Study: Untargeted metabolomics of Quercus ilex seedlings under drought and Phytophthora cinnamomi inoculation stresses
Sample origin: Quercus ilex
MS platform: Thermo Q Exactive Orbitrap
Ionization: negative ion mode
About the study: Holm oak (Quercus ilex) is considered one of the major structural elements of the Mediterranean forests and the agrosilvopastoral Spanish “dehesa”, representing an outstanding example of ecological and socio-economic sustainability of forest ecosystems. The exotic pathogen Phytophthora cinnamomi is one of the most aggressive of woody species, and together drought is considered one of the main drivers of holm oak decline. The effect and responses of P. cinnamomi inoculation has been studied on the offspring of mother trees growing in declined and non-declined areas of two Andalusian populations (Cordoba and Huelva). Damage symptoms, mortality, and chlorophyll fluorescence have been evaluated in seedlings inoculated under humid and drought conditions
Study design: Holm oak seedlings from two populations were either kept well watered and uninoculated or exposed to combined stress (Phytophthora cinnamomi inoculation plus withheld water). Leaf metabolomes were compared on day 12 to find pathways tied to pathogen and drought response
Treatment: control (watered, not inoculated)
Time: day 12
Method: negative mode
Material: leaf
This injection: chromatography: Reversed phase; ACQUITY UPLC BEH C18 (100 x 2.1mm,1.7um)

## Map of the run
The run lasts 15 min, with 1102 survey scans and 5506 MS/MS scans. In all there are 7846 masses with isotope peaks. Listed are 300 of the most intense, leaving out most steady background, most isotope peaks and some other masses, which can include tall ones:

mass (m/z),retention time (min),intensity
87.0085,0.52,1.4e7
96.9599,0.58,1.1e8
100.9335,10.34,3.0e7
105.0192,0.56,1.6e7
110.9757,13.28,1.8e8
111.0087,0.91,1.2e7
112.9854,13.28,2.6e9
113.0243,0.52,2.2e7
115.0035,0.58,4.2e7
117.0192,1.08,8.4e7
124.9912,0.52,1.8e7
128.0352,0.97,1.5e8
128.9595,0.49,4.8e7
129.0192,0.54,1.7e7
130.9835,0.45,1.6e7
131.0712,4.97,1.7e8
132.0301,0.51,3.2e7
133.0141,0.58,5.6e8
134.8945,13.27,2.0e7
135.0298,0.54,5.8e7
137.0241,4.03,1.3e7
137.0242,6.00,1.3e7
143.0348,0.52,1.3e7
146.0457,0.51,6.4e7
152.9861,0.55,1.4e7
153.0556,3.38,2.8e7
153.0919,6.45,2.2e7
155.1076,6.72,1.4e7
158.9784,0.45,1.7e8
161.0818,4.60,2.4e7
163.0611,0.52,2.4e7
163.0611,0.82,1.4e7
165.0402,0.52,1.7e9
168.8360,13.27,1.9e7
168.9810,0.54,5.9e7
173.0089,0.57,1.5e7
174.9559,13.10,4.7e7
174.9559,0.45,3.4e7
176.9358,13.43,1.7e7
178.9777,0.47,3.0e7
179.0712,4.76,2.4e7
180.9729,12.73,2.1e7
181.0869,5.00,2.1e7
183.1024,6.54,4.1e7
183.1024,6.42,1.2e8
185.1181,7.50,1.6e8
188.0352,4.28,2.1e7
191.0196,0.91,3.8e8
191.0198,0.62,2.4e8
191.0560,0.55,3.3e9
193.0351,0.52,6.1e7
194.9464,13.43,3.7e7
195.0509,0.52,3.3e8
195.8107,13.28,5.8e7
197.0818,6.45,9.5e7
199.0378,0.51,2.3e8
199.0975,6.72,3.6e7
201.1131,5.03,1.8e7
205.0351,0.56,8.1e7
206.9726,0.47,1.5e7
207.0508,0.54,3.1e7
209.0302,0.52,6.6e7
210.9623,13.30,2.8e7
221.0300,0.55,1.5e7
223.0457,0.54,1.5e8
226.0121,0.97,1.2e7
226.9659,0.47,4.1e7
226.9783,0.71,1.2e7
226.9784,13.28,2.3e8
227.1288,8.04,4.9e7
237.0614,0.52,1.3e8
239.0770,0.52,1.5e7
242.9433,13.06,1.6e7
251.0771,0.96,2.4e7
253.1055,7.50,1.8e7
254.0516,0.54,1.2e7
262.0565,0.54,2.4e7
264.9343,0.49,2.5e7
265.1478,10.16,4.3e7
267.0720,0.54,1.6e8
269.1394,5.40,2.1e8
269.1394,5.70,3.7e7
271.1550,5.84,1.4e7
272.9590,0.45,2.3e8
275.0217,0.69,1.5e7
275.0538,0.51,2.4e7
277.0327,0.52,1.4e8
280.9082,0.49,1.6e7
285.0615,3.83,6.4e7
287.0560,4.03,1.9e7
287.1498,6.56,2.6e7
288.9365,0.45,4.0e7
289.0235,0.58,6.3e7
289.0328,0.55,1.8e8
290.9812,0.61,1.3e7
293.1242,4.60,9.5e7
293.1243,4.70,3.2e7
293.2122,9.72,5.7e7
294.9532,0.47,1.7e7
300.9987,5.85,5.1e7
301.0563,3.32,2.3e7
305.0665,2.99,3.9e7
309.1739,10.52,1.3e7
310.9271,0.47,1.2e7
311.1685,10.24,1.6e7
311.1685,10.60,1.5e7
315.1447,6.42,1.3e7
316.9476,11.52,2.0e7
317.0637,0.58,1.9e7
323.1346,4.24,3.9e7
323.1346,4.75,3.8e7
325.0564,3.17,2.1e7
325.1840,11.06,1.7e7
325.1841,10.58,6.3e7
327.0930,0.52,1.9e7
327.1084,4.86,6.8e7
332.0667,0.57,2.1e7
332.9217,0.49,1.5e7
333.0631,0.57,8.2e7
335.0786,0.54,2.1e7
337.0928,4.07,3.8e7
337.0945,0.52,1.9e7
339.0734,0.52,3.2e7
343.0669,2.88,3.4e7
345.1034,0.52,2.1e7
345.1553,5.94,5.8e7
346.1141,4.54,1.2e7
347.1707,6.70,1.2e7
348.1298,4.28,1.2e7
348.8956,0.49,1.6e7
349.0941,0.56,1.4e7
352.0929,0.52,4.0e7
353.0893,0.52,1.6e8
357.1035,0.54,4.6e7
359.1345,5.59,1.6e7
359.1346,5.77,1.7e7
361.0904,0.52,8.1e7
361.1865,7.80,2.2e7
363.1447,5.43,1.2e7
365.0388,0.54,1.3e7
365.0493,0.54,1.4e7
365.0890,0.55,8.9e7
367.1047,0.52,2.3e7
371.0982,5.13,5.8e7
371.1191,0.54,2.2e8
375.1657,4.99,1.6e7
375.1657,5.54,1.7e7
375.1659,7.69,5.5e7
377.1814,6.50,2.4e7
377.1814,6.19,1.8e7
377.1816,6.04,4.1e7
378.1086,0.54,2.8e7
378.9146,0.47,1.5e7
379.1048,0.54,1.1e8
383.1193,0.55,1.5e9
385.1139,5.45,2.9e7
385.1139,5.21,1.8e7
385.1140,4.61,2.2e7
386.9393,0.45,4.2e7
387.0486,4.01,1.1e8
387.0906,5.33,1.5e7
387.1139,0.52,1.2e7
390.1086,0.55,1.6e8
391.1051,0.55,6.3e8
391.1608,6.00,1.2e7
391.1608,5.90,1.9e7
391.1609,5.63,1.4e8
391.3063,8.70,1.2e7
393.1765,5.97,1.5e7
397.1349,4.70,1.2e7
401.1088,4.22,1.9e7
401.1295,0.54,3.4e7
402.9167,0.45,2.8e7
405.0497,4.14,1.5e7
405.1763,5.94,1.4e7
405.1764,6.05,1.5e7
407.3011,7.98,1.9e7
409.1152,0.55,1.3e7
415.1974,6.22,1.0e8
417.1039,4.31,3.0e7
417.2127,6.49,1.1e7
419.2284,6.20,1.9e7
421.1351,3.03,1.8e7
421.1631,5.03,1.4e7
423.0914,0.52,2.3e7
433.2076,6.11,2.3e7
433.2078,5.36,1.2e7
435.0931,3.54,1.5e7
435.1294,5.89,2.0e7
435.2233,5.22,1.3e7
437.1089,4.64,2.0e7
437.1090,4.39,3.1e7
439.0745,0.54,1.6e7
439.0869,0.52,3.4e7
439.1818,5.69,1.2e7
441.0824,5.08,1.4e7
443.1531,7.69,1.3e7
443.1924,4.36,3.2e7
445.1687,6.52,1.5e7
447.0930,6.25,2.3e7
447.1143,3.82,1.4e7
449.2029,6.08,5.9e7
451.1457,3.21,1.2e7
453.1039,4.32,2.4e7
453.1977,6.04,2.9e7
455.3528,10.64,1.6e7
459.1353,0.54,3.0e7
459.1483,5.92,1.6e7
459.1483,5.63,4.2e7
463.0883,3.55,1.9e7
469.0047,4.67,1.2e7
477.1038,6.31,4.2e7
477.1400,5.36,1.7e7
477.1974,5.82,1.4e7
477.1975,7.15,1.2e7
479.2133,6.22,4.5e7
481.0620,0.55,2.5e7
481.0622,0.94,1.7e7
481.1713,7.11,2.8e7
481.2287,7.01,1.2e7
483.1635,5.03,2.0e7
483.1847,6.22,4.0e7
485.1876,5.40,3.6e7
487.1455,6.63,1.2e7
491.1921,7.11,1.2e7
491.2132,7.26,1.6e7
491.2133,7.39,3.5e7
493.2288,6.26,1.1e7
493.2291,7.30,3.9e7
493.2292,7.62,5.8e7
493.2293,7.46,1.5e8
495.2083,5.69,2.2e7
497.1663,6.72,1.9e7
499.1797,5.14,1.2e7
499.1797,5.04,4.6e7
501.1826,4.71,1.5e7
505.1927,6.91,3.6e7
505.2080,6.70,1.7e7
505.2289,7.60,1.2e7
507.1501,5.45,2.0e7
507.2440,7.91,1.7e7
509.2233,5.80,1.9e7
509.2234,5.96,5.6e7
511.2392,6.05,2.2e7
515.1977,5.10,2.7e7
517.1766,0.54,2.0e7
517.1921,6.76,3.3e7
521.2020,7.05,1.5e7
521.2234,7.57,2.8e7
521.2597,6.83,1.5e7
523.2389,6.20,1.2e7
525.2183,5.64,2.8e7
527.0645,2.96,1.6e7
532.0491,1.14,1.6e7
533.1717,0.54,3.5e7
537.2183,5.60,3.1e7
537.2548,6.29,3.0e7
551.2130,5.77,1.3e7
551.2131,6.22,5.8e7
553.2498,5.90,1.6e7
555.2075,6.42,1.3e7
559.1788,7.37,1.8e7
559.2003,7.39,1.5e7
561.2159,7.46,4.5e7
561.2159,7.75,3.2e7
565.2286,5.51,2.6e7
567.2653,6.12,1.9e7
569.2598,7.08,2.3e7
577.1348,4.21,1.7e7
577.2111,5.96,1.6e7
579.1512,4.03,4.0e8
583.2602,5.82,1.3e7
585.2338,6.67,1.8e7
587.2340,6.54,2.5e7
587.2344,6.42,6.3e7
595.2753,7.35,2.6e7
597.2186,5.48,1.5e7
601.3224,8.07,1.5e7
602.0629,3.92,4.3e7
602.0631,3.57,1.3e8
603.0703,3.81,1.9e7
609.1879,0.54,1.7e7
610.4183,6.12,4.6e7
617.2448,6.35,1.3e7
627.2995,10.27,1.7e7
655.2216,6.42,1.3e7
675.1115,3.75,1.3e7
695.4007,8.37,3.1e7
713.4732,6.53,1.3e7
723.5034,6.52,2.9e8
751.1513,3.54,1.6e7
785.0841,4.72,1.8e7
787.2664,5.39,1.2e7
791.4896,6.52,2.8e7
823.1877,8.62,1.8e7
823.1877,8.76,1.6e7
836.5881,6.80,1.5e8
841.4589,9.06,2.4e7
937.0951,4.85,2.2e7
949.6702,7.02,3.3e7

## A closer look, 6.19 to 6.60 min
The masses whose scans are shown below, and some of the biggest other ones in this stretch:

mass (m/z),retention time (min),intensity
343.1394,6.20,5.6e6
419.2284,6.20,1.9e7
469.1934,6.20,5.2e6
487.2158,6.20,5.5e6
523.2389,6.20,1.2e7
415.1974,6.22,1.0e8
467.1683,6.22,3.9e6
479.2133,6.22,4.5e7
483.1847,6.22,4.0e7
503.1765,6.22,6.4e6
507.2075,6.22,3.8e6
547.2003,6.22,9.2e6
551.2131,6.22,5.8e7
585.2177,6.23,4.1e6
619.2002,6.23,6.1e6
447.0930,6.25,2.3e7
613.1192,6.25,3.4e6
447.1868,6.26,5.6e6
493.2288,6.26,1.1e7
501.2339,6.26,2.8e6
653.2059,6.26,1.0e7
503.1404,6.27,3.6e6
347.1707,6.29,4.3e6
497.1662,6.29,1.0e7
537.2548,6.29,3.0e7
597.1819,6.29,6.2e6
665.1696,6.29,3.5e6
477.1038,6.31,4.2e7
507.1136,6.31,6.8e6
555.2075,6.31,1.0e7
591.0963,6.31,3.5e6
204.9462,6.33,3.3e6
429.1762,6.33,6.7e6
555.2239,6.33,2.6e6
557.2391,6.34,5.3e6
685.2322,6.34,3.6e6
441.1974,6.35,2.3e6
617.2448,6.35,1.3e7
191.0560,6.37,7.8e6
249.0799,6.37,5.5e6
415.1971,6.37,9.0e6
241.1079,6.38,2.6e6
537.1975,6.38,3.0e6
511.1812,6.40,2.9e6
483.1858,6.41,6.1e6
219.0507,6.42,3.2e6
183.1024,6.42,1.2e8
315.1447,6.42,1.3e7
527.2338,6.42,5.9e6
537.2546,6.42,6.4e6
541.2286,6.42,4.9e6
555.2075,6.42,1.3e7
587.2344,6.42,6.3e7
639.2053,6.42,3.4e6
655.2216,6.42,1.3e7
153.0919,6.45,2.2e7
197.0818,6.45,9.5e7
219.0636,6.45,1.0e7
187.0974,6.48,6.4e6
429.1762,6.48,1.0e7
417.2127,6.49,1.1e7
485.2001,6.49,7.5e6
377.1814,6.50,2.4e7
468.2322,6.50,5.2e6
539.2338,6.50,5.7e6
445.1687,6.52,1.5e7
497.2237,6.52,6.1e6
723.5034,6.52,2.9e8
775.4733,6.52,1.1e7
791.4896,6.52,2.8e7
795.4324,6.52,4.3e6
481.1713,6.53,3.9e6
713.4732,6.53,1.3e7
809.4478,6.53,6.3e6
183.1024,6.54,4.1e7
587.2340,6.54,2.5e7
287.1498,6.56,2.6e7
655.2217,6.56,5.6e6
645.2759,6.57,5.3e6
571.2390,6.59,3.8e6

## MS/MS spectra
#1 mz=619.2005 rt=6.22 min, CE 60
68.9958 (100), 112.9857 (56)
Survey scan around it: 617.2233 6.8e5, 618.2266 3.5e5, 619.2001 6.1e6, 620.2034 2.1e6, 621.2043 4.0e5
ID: Composition C28H36NaO14-; not identified further. Another ion of the same compound would help confirm this.

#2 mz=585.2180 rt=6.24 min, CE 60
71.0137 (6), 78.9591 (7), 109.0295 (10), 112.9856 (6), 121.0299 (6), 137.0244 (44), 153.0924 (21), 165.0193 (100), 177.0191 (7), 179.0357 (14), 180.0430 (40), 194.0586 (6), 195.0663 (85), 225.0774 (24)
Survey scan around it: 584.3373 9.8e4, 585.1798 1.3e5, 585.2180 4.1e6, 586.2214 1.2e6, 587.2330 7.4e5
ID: Fragment formulas: 225.0774 C11H13O5-, 195.0663 C10H11O4-, 165.0193 C8H5O4-, 137.0244 C7H5O3-. Tentative composition C27H37O14-.

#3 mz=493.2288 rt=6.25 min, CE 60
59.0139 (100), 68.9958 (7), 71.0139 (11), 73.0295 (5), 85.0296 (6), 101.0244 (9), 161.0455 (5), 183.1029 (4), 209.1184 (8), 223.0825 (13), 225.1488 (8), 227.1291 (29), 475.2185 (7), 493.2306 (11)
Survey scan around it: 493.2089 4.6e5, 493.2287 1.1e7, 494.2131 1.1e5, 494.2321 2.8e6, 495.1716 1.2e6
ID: Composition C22H37O12-; not identified further.

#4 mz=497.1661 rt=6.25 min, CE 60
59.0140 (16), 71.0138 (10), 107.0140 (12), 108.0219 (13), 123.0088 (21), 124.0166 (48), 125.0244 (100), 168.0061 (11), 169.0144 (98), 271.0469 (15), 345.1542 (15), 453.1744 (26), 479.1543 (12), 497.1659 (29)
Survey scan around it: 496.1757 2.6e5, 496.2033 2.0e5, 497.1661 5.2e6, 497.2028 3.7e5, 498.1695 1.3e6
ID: Fragment formulas: 271.0469 C11H11O8-, 169.0144 C7H5O5-, 125.0244 C6H5O3-, 59.0140 C2H3O2-. Ion C23H29O12-, likely [M-H]- of C23H30O12; structure open.

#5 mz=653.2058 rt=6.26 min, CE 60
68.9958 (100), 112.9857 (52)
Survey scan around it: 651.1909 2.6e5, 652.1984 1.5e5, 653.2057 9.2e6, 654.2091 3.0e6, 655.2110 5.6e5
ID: Composition C28H36F3O14-; not identified further. Another ion of the same compound would help confirm this.

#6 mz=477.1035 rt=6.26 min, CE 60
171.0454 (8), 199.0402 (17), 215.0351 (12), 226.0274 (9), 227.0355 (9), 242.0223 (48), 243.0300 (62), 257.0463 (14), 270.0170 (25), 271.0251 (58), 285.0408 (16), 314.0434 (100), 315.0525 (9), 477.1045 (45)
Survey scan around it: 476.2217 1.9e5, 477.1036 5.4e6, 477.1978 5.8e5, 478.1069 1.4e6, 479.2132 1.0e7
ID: Fragments: 285.0408 C15H9O6-, 257.0463 C14H9O5-, 243.0300 C13H7O5-, 227.0355 C13H7O4-, 215.0351 C12H7O4-, 199.0402 C12H7O3-. [M-H]- of Isorhamnetin-3-O-glucoside (C22H22O12); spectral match. COc1cc(-c2oc3cc(O)cc(O)c3c(=O)c2OC2OC(CO)C(O)C(O)C2O)ccc1O Stereochemistry is not determined.

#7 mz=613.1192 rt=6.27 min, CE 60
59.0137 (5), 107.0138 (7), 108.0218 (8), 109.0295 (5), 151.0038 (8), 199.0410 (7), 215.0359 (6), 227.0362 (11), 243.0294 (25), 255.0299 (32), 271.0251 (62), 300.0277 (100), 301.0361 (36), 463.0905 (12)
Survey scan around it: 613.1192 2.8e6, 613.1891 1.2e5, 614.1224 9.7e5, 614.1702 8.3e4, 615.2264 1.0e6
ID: Assigned ions: 301.0361 C15H9O7-, 243.0294 C13H7O5-, 215.0359 C12H7O4-, 199.0410 C12H7O3-. Ion C29H25O15-, likely [M-H]- of C29H26O15; structure open. Class: Flavonoids.
Ranked candidates for C29H26O15 [M-H]-:
COc1cc(C(=O)OCC2OC(Oc3c(-c4ccc(O)c(O)c4)oc4cc(O)cc(O)c4c3=O)C(O)C(O)C2O)ccc1O (in silico) (0.08)
COc1cc(C(=O)OC2C(Oc3c(-c4ccc(O)c(O)c4)oc4cc(O)cc(O)c4c3=O)OC(CO)C(O)C2O)ccc1O (in silico) (0.03)
other (0.89)

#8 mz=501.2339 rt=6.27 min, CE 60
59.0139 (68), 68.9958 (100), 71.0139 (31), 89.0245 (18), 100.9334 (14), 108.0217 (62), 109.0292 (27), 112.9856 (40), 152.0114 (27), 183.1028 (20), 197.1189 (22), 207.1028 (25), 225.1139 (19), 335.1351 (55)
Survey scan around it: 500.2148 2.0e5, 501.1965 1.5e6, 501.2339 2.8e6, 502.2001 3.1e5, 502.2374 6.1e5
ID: Tentative composition C24H37O11-. Another ion of the same compound would help confirm this.

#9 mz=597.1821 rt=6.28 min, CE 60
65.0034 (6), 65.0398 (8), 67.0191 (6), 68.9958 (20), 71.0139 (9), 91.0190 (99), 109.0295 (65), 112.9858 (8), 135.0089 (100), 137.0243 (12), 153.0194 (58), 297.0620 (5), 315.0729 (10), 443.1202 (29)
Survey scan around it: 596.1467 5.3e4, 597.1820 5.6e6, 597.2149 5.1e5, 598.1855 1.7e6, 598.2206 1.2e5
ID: Peaks explained: 443.1202 C19H23O12-, 153.0194 C7H5O4-, 109.0295 C6H5O2-. Composition C27H33O15-; not identified further.

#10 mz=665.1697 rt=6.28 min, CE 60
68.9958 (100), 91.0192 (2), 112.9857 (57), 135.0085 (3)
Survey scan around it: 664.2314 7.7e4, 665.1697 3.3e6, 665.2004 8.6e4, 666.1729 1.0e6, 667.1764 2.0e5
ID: Tentative composition C28H34NaO17-. Another ion of the same compound would help confirm this.

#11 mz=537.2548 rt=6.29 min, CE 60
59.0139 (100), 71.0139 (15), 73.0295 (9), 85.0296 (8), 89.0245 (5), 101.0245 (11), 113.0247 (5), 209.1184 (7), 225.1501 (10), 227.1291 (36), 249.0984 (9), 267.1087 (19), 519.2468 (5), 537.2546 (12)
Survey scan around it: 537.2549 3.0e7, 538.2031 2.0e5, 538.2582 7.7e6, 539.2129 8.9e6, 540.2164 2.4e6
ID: Peaks explained: 267.1087 C10H19O8-, 227.1291 C12H19O4-, 225.1501 C13H21O3-, 101.0245 C4H5O3-, 71.0139 C3H3O2-, 59.0139 C2H3O2-. Composition C24H41O13-; not identified further.

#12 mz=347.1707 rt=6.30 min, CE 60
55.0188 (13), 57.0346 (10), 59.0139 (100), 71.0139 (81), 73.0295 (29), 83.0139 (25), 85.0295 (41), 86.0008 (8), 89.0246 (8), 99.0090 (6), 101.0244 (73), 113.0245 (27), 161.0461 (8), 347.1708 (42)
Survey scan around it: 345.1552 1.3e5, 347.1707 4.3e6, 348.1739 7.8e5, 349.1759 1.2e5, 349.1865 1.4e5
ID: Fragment formulas: 101.0244 C4H5O3-, 71.0139 C3H3O2-, 59.0139 C2H3O2-. Ion C16H27O8-, likely [M-H]- of C16H28O8; structure open.

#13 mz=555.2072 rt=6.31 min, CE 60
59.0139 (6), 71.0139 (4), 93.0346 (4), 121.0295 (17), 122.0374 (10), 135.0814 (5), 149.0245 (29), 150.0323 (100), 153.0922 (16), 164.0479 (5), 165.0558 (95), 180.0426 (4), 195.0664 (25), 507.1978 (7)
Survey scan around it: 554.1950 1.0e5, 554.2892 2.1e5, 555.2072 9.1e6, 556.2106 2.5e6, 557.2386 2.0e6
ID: Peaks explained: 195.0664 C10H11O4-, 165.0558 C9H9O3-, 149.0245 C8H5O3-. Tentative composition C26H35O13-.

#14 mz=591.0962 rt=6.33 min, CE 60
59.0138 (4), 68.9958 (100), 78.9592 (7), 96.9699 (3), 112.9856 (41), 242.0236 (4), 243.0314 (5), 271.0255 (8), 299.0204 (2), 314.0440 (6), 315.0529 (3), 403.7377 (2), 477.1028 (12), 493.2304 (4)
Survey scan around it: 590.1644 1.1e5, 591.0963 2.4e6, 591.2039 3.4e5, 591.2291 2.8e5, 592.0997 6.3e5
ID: Comes out with scan 6, and the two masses fit one molecule, C22H22O12, as [M-H]- there and [M+CF3COO]- here. The ion is then C24H22F3O14-.

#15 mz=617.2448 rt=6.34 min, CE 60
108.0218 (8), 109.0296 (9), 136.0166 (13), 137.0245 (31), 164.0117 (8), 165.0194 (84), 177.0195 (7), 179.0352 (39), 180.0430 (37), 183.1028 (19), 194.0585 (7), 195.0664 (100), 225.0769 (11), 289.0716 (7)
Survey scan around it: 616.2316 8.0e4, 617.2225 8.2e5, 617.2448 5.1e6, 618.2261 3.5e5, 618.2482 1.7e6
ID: Fragments: 195.0664 C10H11O4-, 179.0352 C9H7O4-, 165.0194 C8H5O4-. Composition C28H41O15-; not identified further.

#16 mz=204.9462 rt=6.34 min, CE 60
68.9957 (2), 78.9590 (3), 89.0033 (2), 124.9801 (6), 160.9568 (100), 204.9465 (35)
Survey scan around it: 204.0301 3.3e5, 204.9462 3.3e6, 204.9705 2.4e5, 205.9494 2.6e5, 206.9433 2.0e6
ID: Ion C7H3Cl2O3-, likely [M-H]- of C7H4Cl2O3; structure open. Class: Benzene and substituted derivatives.
Ranked candidates for C7H4Cl2O3 [M-H]-:
3,5-Dichlorosalicylic acid, O=C(O)c1cc(Cl)cc(Cl)c1O (0.22)
3,5-Dichloro-4-hydroxybenzoic acid, O=C(O)c1cc(Cl)c(O)c(Cl)c1 (0.13)
3,6-dichloro-2-hydroxybenzoic acid, O=C(O)c1c(Cl)ccc(Cl)c1O (0.03)
other (0.62)

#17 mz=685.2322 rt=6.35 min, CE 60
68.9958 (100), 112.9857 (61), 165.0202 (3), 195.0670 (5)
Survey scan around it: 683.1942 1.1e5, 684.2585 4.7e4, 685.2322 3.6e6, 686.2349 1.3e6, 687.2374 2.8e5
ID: Tentative composition C29H42NaO17-. Another ion of the same compound would help confirm this.

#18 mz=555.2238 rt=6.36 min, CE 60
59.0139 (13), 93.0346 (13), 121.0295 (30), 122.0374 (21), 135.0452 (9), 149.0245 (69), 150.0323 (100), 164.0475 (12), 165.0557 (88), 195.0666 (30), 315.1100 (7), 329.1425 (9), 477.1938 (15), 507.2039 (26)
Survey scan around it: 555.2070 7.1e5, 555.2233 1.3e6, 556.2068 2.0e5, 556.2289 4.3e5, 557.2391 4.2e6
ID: Assigned ions: 195.0666 C10H11O4-, 165.0557 C9H9O3-, 149.0245 C8H5O3-. Composition C30H35O10-; not identified further.

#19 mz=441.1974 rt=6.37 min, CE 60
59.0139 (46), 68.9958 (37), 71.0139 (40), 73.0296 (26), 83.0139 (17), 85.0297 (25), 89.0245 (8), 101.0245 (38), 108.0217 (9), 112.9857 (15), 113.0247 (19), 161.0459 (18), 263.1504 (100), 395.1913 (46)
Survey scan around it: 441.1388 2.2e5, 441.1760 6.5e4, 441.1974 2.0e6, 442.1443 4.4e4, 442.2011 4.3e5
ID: Fragments: 263.1504 C12H23O6-, 71.0139 C3H3O2-, 59.0139 C2H3O2-. Composition C18H33O12-; not identified further. Class: Fatty Acyls.

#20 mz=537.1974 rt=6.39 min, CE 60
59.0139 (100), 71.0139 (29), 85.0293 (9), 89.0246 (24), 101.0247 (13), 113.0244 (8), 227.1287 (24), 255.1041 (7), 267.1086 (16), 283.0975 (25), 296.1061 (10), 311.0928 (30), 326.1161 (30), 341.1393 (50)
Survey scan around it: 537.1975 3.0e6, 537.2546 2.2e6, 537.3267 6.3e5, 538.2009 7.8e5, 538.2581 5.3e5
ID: Fragments: 341.1393 C20H21O5-, 311.0928 C18H15O5-, 71.0139 C3H3O2-, 59.0139 C2H3O2-. Composition C26H33O12-; not identified further.

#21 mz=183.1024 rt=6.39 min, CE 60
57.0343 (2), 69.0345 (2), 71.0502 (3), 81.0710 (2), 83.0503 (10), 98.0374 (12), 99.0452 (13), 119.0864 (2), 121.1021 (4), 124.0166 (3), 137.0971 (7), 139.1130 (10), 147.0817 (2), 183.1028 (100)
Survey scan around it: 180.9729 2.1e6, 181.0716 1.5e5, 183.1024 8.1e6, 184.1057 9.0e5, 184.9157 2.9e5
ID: Composition C10H15O3-; not identified further.

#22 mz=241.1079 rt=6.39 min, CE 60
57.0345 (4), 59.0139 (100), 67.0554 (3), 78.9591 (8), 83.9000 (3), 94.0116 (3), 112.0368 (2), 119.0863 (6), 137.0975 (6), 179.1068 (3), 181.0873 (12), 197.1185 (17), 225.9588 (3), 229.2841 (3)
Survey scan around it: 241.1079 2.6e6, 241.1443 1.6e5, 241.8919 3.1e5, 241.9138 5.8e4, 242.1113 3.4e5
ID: Fragment formulas: 197.1185 C11H17O3-, 59.0139 C2H3O2-. Composition C12H17O5-; not identified further.

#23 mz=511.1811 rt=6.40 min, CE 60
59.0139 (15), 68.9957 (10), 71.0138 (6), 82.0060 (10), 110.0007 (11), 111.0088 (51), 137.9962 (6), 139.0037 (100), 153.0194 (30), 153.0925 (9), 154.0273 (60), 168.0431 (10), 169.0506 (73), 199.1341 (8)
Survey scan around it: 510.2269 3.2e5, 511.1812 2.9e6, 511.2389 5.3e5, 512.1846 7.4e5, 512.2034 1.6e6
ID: Assigned product ions: 169.0506 C8H9O4-, 153.0194 C7H5O4-, 111.0088 C5H3O3-. Composition C24H31O12-; not identified further.

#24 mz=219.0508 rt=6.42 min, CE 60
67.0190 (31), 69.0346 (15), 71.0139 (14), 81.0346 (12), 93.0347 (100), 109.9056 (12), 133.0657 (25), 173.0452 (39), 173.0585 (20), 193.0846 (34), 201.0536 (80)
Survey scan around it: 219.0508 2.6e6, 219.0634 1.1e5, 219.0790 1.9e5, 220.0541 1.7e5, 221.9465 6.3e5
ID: Fragment formulas: 173.0452 C7H9O5-, 93.0347 C6H5O-. Composition C8H11O7-; not identified further. Class: Organooxygen compounds.

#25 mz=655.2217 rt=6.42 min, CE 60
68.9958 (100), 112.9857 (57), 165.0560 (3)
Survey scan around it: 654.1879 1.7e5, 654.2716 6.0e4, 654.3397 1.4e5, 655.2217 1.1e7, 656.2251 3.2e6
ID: Composition C28H40NaO16-; not identified further. Another ion of the same compound would help confirm this.

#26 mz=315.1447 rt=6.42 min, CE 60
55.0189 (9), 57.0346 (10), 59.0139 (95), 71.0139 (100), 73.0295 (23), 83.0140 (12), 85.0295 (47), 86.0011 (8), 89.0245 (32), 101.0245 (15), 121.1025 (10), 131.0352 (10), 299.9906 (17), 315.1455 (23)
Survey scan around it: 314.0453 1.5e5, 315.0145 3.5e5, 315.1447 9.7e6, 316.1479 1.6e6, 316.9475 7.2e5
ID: Fragment formulas: 89.0245 C3H5O3-, 85.0295 C4H5O2-, 71.0139 C3H3O2-, 59.0139 C2H3O2-. Ion C15H23O7-, likely [M-H]- of C15H24O7; structure open.

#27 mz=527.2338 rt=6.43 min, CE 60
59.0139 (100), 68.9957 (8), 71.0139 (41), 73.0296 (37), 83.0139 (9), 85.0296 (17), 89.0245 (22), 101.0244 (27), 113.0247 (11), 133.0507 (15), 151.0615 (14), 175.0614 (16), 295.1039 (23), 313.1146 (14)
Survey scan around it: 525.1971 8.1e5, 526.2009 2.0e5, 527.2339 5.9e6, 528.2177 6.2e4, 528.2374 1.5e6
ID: Fragments: 71.0139 C3H3O2-, 59.0139 C2H3O2-. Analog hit: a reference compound | CC12CCC(C(OC3OC(COC4OCC(O)(CO)C4O)C(O)C(O)C3O)C1)C(C)(C)O2 | [M+HCOO]- | delta +18.0106 | +H2O. (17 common, 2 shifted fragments) That gives C22H39O14-. The scaffold is a hypothesis.

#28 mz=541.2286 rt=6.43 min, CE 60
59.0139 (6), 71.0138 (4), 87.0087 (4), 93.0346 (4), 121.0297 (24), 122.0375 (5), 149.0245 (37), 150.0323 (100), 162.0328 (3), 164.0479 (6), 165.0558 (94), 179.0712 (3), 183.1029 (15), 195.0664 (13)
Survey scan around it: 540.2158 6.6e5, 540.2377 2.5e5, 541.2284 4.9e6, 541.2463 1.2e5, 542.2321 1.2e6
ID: Peaks explained: 183.1029 C10H15O3-, 165.0558 C9H9O3-, 149.0245 C8H5O3-, 121.0297 C7H5O2-. Ion C26H37O12-, likely [M-H]- of C26H38O12; structure open.
Ranked candidates for C26H38O12 [M-H]-:
C=CC(C)(O)CCC=C(C)C(=O)OCC1OC(OCC(O)C(O)c2ccc(O)c(OC)c2)C(O)C(O)C1O (0.10)
C=CC(C)(O)CCC=C(C)C(=O)OCC1OC(OC(CO)C(O)c2ccc(O)c(OC)c2)C(O)C(O)C1O (0.05)
other (0.85)

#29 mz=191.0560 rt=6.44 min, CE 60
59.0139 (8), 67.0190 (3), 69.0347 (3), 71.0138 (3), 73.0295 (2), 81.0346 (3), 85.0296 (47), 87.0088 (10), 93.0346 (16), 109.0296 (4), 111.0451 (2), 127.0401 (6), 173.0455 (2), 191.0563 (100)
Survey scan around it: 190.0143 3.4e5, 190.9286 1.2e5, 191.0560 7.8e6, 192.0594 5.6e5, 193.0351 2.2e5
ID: Peaks explained: 93.0346 C6H5O-, 87.0088 C3H3O3-, 85.0296 C4H5O2-, 59.0139 C2H3O2-. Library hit: Quinic acid; C7H12O6; [M-H]-; O=C(O)C1(O)CC(O)C(O)C(O)C1. Isomers are not excluded. Compound class: Organooxygen compounds.

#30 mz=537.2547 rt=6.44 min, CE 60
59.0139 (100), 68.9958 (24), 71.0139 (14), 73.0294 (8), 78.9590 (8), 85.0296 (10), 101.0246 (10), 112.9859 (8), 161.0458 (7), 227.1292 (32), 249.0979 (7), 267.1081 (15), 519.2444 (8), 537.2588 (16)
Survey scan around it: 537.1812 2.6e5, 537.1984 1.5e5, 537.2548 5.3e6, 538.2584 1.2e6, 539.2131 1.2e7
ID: Assigned product ions: 267.1081 C10H19O8-, 227.1292 C12H19O4-, 71.0139 C3H3O2-, 59.0139 C2H3O2-. Ion C24H41O13-, likely [M-H]- of C24H42O13; structure open.

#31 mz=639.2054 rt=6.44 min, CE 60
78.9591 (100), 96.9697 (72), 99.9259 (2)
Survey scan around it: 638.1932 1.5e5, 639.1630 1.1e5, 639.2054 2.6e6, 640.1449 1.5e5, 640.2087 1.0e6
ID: Formula candidates: C26H40O16P- 0.78. Top candidate: [M-H]- of C26H41O16P. Assuming C26H40O16P-: peaks explained: 96.9697 H2O4P-, 78.9591 O3P-.

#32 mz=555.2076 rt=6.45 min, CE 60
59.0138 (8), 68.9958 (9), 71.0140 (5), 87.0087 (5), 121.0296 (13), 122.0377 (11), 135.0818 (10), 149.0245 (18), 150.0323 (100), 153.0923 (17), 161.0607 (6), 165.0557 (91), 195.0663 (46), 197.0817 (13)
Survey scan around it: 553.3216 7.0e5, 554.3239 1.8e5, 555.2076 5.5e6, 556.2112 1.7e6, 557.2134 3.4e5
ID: Assigned product ions: 197.0817 C10H13O4-, 195.0663 C10H11O4-, 165.0557 C9H9O3-, 153.0923 C9H13O2-, 149.0245 C8H5O3-, 121.0296 C7H5O2-. Tentative composition C26H35O13-.

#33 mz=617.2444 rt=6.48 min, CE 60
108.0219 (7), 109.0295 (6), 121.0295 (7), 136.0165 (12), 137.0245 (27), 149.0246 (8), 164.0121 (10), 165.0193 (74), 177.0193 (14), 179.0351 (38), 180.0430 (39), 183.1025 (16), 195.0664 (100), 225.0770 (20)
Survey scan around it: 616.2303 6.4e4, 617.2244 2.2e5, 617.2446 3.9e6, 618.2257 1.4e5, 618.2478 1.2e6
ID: Fragment formulas: 195.0664 C10H11O4-, 179.0351 C9H7O4-, 165.0193 C8H5O4-. Composition C28H41O15-; not identified further.

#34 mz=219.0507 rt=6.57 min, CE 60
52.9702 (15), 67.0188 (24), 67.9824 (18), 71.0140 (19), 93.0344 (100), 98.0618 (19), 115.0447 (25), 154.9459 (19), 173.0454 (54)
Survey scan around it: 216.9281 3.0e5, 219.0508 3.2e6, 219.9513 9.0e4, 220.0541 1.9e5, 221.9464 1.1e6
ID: Assigned product ions: 173.0454 C7H9O5-, 93.0344 C6H5O-. Composition C8H11O7-; not identified further.

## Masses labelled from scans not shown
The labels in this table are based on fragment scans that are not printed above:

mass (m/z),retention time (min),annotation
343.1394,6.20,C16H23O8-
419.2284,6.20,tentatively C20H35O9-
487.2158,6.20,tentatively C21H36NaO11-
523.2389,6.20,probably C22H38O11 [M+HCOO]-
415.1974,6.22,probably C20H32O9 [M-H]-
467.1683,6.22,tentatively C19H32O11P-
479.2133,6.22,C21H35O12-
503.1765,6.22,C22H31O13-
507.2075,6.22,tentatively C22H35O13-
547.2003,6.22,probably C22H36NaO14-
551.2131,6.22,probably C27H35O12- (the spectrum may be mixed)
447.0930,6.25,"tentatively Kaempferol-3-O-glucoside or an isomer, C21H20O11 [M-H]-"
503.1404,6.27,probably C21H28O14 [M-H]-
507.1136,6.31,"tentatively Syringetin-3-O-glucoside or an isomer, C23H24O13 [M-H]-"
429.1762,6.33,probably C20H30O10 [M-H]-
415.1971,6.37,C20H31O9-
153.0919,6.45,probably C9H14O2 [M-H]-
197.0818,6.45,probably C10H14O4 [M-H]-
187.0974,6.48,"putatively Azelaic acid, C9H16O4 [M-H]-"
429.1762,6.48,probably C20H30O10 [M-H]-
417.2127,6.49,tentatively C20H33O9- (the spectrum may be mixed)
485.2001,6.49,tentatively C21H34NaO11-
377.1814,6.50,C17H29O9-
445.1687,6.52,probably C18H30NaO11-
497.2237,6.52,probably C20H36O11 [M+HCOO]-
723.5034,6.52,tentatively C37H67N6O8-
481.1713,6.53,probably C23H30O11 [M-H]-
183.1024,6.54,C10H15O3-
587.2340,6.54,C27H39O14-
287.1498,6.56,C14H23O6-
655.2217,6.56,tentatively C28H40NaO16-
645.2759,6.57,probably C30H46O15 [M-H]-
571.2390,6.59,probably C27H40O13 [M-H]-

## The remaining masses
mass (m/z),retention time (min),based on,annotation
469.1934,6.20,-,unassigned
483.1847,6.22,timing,probably [M-H+HCOONa]- of the molecule that gives 415.1974 (C20H32O9)
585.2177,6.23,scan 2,tentatively C27H37O14-
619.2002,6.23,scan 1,probably C28H36NaO14-
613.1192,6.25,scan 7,probably C29H26O15 [M-H]-
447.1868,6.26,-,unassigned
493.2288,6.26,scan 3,C22H37O12-
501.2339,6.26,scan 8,tentatively C24H37O11-
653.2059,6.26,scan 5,probably C28H36F3O14-
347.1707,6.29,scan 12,probably C16H28O8 [M-H]-
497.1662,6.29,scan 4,probably C23H30O12 [M-H]-
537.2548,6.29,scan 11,C24H41O13-
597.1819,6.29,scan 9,C27H33O15-
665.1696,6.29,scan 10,tentatively C28H34NaO17-
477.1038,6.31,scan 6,"putatively Isorhamnetin-3-O-glucoside or an isomer, C22H22O12 [M-H]-"
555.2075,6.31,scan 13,tentatively C26H35O13-
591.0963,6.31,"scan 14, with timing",probably [M+CF3COO]- of the molecule that gives 477.1038 (putatively Isorhamnetin-3-O-glucoside or an isomer)
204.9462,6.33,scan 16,probably C7H4Cl2O3 [M-H]-
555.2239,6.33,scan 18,C30H35O10-
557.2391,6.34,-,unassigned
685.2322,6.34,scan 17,tentatively C29H42NaO17-
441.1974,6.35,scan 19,C18H33O12-
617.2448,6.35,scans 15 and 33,C28H41O15-
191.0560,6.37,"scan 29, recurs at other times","putatively Quinic acid, C7H12O6 [M-H]- (perhaps background, or a peak's tail)"
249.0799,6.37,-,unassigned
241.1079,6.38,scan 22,C12H17O5-
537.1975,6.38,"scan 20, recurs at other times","C26H33O12- (perhaps background, or a peak's tail)"
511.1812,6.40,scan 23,C24H31O12-
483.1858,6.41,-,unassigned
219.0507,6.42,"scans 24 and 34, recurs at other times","C8H11O7- (perhaps background, or a peak's tail)"
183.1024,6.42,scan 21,C10H15O3-
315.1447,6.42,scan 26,probably C15H24O7 [M-H]-
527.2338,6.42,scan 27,C22H39O14-
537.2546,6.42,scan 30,probably C24H42O13 [M-H]-
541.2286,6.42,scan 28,probably C26H38O12 [M-H]-
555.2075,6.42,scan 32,tentatively C26H35O13-
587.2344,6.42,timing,probably [M+HCOO]- of the molecule that gives 541.2286 (C26H38O12)
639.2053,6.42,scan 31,unassigned
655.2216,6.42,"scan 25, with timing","probably C28H40NaO16-, though it may just be [M+CF3COO]- of the molecule that gives 541.2286 (C26H38O12)"
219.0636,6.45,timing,probably [M+Na-2H]- of the molecule that gives 197.0818 (C10H14O4)
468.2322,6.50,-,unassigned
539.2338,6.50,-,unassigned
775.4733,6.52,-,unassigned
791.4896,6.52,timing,probably [M+HCOO+HCOONa]- of the molecule that gives 723.5034 (tentatively C36H66N6O6)
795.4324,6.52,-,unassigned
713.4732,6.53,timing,probably [M+Cl]- of the molecule that gives 723.5034 (tentatively C36H66N6O6)
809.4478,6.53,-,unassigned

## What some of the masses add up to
- At 6.22 min, 2 masses probably come from one molecule, C20H32O9: 415.1974 [M-H]- and 483.1847 [M-H+HCOONa]-.
- At 6.31 min, 2 masses probably come from one molecule, putatively Isorhamnetin-3-O-glucoside or an isomer (C22H22O12): 477.1038 [M-H]- and 591.0963 [M+CF3COO]-.
- At 6.42 min, 2 masses probably come from one molecule, C26H38O12: 541.2286 [M-H]- and 587.2344 [M+HCOO]-.
- At 6.45 min, 2 masses probably come from one molecule, C10H14O4: 197.0818 [M-H]- and 219.0636 [M+Na-2H]-.
- At 6.52 min, 3 masses probably come from one molecule, C36H66N6O6: 723.5034 [M+HCOO]-, 713.4732 [M+Cl]- and 791.4896 [M+HCOO+HCOONa]-.